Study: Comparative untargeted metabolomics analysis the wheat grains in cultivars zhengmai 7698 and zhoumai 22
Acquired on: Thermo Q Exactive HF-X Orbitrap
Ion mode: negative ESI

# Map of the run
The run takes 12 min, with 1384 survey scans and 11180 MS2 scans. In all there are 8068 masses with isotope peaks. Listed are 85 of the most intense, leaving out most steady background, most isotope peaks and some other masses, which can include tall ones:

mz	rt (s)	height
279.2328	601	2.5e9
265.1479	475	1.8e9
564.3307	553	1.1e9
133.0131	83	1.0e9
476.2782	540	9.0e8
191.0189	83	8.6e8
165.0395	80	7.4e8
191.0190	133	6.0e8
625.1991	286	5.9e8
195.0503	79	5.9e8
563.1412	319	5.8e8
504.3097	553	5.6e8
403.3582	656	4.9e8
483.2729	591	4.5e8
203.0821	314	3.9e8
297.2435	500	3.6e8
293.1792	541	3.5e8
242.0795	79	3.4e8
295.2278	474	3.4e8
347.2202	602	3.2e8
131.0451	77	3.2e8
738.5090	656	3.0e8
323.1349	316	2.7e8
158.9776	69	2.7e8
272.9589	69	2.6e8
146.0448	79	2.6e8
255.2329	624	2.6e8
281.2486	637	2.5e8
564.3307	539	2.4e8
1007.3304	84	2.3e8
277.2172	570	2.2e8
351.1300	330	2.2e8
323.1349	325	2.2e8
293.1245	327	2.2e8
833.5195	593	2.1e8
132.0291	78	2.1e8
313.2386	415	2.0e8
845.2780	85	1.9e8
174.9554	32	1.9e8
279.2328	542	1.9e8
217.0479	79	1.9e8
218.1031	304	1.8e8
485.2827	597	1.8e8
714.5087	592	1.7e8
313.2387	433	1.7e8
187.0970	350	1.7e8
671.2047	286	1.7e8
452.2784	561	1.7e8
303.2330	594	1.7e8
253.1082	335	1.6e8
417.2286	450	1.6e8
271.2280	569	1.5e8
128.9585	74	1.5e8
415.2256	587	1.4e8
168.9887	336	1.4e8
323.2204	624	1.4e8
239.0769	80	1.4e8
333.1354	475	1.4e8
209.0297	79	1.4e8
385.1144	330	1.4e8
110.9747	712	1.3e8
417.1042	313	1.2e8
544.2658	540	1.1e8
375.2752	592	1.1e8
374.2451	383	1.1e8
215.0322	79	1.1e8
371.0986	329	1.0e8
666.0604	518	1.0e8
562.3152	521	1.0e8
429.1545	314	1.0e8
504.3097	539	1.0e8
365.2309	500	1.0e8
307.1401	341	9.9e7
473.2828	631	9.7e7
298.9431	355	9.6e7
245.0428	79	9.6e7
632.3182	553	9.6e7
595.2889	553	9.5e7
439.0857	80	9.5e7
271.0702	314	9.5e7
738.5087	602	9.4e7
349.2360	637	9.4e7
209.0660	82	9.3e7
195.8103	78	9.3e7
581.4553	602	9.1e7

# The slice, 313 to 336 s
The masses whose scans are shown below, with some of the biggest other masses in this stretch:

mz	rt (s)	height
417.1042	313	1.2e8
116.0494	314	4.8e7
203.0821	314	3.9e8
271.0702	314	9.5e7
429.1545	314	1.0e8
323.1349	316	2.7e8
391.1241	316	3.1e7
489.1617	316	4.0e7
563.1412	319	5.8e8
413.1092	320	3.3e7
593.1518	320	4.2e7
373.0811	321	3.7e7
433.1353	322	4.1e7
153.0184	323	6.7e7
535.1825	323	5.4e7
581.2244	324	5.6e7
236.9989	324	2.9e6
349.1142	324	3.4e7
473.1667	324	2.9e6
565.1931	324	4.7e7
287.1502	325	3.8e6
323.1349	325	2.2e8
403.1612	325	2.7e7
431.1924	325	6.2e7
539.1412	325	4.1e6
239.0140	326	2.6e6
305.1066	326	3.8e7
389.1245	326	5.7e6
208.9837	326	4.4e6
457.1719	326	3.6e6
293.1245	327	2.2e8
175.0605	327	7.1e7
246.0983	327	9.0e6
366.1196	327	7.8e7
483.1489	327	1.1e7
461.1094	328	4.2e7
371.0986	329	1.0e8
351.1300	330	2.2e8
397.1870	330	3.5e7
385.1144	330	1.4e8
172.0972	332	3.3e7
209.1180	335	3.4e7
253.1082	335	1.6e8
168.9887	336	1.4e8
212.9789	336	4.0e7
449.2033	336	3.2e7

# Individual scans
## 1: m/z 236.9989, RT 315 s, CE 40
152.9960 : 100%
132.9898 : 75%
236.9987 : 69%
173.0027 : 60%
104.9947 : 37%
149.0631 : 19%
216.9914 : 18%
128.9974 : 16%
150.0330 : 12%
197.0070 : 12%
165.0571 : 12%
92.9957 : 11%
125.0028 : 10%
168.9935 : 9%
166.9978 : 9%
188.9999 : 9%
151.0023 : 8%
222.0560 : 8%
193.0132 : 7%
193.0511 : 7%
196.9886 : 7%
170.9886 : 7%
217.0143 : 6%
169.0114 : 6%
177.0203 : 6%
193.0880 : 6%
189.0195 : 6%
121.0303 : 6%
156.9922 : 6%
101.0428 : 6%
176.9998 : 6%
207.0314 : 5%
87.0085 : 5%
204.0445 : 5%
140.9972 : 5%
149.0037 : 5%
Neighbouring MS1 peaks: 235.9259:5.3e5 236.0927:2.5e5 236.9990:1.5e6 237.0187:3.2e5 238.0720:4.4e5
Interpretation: Ion formula C6H3F6O3-; adduct and structure open.
Fragment ions: 87.0085 = C3H3O3- (C3F6 lost); 92.9957 = C3F3- (C3H3F3O3 lost); 104.9947 = C4F3- (C2H3F3O3 lost); 132.9898 = C5F3O-; 151.0023 = C2H3F4O3- (C4F2 lost); 173.0027 = C5H2F5O- (CHFO2 lost); 216.9914 = C6H2F5O3- (HF lost); 236.9987 = C6H3F6O3- (precursor)

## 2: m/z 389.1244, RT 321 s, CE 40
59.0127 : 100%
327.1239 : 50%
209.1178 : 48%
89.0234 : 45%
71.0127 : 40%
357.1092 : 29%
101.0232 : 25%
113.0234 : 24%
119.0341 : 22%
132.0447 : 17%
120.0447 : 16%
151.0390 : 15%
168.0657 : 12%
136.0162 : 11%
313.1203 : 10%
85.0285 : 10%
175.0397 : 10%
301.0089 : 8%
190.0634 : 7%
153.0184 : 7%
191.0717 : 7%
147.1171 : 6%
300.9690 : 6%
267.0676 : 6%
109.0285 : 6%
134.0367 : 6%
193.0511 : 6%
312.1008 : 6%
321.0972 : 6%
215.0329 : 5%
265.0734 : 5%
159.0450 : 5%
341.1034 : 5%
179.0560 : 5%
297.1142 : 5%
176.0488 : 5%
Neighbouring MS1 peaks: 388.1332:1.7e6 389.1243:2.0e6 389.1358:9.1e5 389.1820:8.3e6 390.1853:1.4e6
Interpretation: Ion formula C20H21O8-; adduct and structure open. A better scan would help confirm this. The spectrum may be mixed.
Fragment ions: 59.0127 = C2H3O2-; 71.0127 = C3H3O2-; 85.0285 = C4H5O2-; 89.0234 = C3H5O3-; 101.0232 = C4H5O3-; 109.0285 = C6H5O2-; 113.0234 = C5H5O3-; 119.0341 = C4H7O4-; 136.0162 = C7H4O3-•; 147.1171 = C11H15-; 151.0390 = C8H7O3-; 153.0184 = C7H5O4-; 159.0450 = C10H7O2-; 175.0397 = C10H7O3-; 209.1178 = C12H17O3- (C8H4O5 lost); 215.0329 = C12H7O4- (C8H14O4 lost)

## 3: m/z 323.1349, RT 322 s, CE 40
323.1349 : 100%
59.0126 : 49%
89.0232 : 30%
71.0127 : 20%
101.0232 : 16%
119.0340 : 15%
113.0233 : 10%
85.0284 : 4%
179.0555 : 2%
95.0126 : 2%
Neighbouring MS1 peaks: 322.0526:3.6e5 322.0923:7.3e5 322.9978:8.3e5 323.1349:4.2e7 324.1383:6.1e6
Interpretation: No annotation.

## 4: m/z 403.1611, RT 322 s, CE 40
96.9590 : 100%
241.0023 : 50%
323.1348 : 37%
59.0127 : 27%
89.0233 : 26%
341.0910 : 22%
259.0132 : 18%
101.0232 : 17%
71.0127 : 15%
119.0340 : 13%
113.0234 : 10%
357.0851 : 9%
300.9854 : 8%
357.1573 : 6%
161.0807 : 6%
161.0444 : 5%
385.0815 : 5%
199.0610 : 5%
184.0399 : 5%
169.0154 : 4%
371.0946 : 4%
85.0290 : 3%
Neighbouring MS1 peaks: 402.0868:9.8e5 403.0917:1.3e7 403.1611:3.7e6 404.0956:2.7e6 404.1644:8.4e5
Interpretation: Ion formula probably C18H27O10-. The spectrum may be mixed.

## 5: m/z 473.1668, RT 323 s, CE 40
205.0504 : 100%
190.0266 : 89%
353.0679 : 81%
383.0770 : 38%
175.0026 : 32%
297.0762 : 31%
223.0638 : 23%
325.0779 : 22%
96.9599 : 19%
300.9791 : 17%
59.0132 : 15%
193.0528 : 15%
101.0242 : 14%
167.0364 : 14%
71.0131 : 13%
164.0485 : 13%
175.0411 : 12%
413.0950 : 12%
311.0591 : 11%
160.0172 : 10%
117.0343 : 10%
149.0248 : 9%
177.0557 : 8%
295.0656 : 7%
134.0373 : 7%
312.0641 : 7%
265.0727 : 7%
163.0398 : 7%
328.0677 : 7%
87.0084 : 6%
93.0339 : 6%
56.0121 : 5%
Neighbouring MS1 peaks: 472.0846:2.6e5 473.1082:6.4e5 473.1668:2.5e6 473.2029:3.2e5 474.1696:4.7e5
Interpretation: Not annotated.

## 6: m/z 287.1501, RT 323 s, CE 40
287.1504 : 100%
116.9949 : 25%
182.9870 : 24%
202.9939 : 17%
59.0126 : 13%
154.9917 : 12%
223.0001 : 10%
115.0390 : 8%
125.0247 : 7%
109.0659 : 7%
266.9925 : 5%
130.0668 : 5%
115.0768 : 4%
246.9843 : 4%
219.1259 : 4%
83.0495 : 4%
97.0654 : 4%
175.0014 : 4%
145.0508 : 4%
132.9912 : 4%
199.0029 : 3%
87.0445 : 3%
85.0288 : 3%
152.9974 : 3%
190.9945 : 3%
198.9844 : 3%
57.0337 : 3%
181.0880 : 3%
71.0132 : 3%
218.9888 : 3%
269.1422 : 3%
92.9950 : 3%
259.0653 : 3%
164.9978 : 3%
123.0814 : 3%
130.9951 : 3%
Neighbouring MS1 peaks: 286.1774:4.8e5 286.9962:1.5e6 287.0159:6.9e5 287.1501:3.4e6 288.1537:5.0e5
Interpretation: No confident match or formula.

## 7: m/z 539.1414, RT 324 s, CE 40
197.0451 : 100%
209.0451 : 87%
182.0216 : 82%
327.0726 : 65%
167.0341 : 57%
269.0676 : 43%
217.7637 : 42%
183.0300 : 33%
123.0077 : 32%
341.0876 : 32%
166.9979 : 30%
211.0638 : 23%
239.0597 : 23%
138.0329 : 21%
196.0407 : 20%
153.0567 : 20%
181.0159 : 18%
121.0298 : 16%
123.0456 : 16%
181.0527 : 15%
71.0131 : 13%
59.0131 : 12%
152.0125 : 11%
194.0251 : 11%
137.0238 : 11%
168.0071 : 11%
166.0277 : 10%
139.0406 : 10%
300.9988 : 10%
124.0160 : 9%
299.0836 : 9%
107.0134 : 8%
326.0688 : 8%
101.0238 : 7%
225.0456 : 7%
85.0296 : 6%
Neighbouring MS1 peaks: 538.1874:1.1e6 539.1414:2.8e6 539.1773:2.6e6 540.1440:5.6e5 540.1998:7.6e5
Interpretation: Ion formula C24H27O14-; adduct and structure open. Class: Tannins.
Fragment ions: 59.0131 = C2H3O2-; 71.0131 = C3H3O2-; 85.0296 = C4H5O2-; 101.0238 = C4H5O3-; 137.0238 = C7H5O3-; 167.0341 = C8H7O4-; 182.0216 = C8H6O5-•; 197.0451 = C9H9O5-; 209.0451 = C10H9O5-

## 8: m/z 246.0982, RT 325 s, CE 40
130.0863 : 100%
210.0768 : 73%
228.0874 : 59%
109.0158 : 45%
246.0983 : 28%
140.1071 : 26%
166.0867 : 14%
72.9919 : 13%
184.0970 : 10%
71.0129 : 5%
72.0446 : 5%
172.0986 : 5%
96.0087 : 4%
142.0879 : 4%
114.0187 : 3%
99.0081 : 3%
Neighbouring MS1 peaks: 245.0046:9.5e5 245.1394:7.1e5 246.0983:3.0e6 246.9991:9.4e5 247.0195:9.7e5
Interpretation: Ion formula C10H16NO6-; adduct and structure open. Class: Carboxylic acids and derivatives.
Fragment ions: 71.0129 = C3H3O2- (C7H13NO4 lost); 72.0446 = C3H6NO- (C7H10O5 lost); 72.9919 = C2HO3- (C8H15NO3 lost); 96.0087 = C4H2NO2- (C6H14O4 lost); 109.0158 = C5H3NO2-•; 130.0863 = C6H12NO2- (C4H4O4 lost); 140.1071 = C8H14NO- (C2H2O5 lost); 166.0867 = C9H12NO2- (CH4O4 lost); 184.0970 = C9H14NO3- (CH2O3 lost); 246.0983 = C10H16NO6- (precursor)

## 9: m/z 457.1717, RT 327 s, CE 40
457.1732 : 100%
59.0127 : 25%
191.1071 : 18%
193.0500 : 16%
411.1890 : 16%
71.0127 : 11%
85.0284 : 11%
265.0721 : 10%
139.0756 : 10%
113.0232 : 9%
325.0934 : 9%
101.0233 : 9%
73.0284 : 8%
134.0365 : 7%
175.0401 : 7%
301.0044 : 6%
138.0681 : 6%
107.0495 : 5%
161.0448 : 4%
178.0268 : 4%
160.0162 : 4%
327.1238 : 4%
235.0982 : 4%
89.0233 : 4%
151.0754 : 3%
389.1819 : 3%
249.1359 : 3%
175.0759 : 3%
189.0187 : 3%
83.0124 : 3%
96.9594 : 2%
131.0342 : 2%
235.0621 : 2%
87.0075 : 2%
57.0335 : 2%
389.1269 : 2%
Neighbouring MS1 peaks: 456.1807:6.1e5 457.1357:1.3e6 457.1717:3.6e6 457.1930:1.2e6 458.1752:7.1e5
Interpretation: No annotation. The spectrum may be mixed.

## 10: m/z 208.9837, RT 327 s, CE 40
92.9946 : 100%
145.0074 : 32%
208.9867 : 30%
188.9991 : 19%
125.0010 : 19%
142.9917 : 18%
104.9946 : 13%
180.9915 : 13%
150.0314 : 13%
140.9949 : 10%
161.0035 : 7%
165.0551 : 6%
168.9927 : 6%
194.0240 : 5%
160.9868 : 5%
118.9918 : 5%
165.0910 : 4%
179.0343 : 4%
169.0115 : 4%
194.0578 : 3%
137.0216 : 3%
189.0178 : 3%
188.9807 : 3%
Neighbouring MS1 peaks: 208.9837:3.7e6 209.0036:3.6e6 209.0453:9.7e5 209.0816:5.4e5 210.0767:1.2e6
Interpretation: Ion formula probably C5F7O-. This ion alone may not settle the call. The spectrum may be mixed.
Fragment ions: 92.9946 = C3F3- (C2F4O lost); 104.9946 = C4F3- (CF4O lost); 118.9918 = C2F5- (C3F2O lost); 142.9917 = C4F5- (CF2O lost)

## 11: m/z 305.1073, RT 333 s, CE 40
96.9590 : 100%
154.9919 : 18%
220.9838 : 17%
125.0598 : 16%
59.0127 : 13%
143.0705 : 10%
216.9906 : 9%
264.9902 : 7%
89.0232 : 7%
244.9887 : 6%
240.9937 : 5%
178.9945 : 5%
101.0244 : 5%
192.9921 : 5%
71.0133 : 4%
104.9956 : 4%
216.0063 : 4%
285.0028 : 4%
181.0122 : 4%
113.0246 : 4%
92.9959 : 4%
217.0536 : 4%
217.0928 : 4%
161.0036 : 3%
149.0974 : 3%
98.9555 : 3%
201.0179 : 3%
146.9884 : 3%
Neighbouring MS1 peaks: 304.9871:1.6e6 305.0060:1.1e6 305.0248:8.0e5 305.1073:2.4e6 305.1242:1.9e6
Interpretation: Candidate ion formulas, none certain: C13H21O6S-, score 0.14. The spectrum may be mixed.

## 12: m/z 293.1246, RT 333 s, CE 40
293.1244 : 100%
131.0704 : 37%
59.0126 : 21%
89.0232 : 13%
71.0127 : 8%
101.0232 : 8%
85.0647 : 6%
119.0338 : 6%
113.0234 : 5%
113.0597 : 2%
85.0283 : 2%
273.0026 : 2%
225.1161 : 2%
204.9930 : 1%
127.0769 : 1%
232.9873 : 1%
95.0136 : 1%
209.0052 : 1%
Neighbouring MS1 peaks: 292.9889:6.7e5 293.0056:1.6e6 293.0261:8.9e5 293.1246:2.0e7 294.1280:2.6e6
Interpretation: Precursor loses C6H10O5 to 131.0704. Candidate ion formulas, none certain: C13H17N4O4-, score 0.09.

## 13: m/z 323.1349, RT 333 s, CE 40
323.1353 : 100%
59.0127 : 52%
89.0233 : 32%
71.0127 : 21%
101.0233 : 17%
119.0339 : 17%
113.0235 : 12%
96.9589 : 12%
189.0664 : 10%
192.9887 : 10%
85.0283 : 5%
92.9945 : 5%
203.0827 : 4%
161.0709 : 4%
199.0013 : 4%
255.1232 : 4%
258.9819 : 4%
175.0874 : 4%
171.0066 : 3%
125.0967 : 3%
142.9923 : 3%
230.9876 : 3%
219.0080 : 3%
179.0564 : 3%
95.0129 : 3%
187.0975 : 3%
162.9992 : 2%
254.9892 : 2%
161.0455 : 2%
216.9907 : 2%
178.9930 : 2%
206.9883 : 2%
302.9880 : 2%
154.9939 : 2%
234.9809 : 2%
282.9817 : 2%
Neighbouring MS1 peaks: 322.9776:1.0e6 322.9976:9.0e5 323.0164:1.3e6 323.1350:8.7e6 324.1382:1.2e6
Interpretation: Unknown.

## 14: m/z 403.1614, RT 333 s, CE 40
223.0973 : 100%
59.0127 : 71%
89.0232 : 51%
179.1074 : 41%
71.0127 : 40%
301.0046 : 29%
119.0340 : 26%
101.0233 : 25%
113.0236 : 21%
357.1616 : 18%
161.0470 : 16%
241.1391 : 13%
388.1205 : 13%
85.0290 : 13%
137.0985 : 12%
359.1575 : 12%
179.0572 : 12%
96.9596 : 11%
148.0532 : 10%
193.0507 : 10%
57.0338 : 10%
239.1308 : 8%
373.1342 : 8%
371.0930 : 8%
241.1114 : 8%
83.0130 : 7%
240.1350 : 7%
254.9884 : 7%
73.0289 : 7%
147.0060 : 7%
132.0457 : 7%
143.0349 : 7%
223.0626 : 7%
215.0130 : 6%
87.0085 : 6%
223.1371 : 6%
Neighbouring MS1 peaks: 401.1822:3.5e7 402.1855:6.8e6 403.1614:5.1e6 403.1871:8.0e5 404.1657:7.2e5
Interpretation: Ion formula C18H27O10-; adduct and structure open.
Fragment ions: 57.0338 = C3H5O-; 59.0127 = C2H3O2-; 71.0127 = C3H3O2-; 73.0289 = C3H5O2-; 83.0130 = C4H3O2-; 85.0290 = C4H5O2-; 87.0085 = C3H3O3-; 89.0232 = C3H5O3-; 101.0233 = C4H5O3-; 113.0236 = C5H5O3-; 119.0340 = C4H7O4-; 143.0349 = C6H7O4-; 179.1074 = C11H15O2-

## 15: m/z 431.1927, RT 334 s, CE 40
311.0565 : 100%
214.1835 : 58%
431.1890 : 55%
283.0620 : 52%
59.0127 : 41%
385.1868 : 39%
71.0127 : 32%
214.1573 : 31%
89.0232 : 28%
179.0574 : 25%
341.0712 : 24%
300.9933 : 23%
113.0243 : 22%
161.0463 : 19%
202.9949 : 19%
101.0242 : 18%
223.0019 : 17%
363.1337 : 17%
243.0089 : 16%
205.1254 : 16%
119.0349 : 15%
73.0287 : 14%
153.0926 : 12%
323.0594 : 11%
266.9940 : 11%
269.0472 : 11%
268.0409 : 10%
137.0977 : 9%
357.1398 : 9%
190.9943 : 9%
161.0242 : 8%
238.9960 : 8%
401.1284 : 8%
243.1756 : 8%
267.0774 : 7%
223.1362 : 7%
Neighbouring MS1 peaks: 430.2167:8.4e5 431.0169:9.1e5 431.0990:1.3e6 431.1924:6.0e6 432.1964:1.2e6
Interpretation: Ion formula C20H31O10-; adduct and structure open.

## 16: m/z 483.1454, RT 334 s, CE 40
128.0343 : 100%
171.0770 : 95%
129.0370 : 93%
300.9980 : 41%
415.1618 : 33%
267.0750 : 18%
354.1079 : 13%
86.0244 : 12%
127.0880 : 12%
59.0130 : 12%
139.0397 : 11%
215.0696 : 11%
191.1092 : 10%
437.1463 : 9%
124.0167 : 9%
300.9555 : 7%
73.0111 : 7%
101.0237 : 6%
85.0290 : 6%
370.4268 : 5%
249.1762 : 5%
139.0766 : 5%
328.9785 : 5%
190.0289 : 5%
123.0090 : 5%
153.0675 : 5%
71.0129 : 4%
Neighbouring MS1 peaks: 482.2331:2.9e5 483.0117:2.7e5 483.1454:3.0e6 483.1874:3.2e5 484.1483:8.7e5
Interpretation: No confident match or formula.

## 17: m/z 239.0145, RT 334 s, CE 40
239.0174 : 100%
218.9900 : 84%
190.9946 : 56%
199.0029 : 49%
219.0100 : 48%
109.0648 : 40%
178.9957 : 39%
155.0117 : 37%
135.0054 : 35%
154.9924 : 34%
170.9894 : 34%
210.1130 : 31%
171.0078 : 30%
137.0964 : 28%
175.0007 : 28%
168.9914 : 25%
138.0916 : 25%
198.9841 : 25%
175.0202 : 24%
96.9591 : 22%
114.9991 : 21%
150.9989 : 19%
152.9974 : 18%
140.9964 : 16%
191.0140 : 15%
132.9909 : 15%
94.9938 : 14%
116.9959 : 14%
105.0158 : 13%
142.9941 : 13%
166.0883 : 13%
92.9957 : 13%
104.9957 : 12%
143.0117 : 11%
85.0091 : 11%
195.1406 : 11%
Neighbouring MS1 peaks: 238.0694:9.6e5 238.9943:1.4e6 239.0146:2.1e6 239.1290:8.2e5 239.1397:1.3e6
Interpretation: No confident match or formula. The spectrum may be mixed.

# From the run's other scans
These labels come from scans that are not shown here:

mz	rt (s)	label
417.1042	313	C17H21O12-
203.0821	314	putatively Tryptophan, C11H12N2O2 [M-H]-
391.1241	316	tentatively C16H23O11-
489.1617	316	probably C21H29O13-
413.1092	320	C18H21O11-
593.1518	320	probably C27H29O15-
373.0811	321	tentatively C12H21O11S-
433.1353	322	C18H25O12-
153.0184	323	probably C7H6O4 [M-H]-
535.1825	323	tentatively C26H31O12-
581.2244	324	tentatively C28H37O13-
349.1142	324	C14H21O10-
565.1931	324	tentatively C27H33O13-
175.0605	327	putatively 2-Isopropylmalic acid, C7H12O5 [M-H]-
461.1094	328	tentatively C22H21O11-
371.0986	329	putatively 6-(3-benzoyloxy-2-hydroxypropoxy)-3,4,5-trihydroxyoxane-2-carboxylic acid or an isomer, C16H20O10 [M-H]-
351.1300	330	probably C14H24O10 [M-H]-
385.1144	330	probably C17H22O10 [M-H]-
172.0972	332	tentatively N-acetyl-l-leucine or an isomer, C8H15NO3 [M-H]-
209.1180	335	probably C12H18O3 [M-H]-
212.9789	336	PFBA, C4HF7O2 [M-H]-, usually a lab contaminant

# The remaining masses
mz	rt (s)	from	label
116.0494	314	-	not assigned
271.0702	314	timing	probably [M-H+HCOONa]- of the molecule that gives 203.0821 (putatively Tryptophan)
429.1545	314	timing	probably [2M+Na-2H]- of the molecule that gives 203.0821 (putatively Tryptophan)
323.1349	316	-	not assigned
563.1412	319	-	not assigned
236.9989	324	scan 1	C6H3F6O3-
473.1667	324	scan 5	not assigned
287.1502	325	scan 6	not assigned
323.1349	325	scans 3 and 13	not assigned
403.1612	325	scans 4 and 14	tentatively C18H27O10- (the spectrum may be mixed)
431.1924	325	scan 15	probably C20H31O10-
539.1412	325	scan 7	C24H27O14-
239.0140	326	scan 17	not assigned
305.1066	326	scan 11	not assigned
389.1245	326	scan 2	probably C20H21O8- (the spectrum may be mixed)
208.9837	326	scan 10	tentatively C5F7O- (the spectrum may be mixed)
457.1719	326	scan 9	not assigned
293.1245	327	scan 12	not assigned
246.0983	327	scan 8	C10H16NO6-
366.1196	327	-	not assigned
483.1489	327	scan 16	not assigned
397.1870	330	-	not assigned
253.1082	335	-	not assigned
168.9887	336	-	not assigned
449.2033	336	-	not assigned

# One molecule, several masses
- At 314 s, 3 masses probably come from one molecule, putatively Tryptophan (C11H12N2O2): 203.0821 [M-H]-, 271.0702 [M-H+HCOONa]- and 429.1545 [2M+Na-2H]-.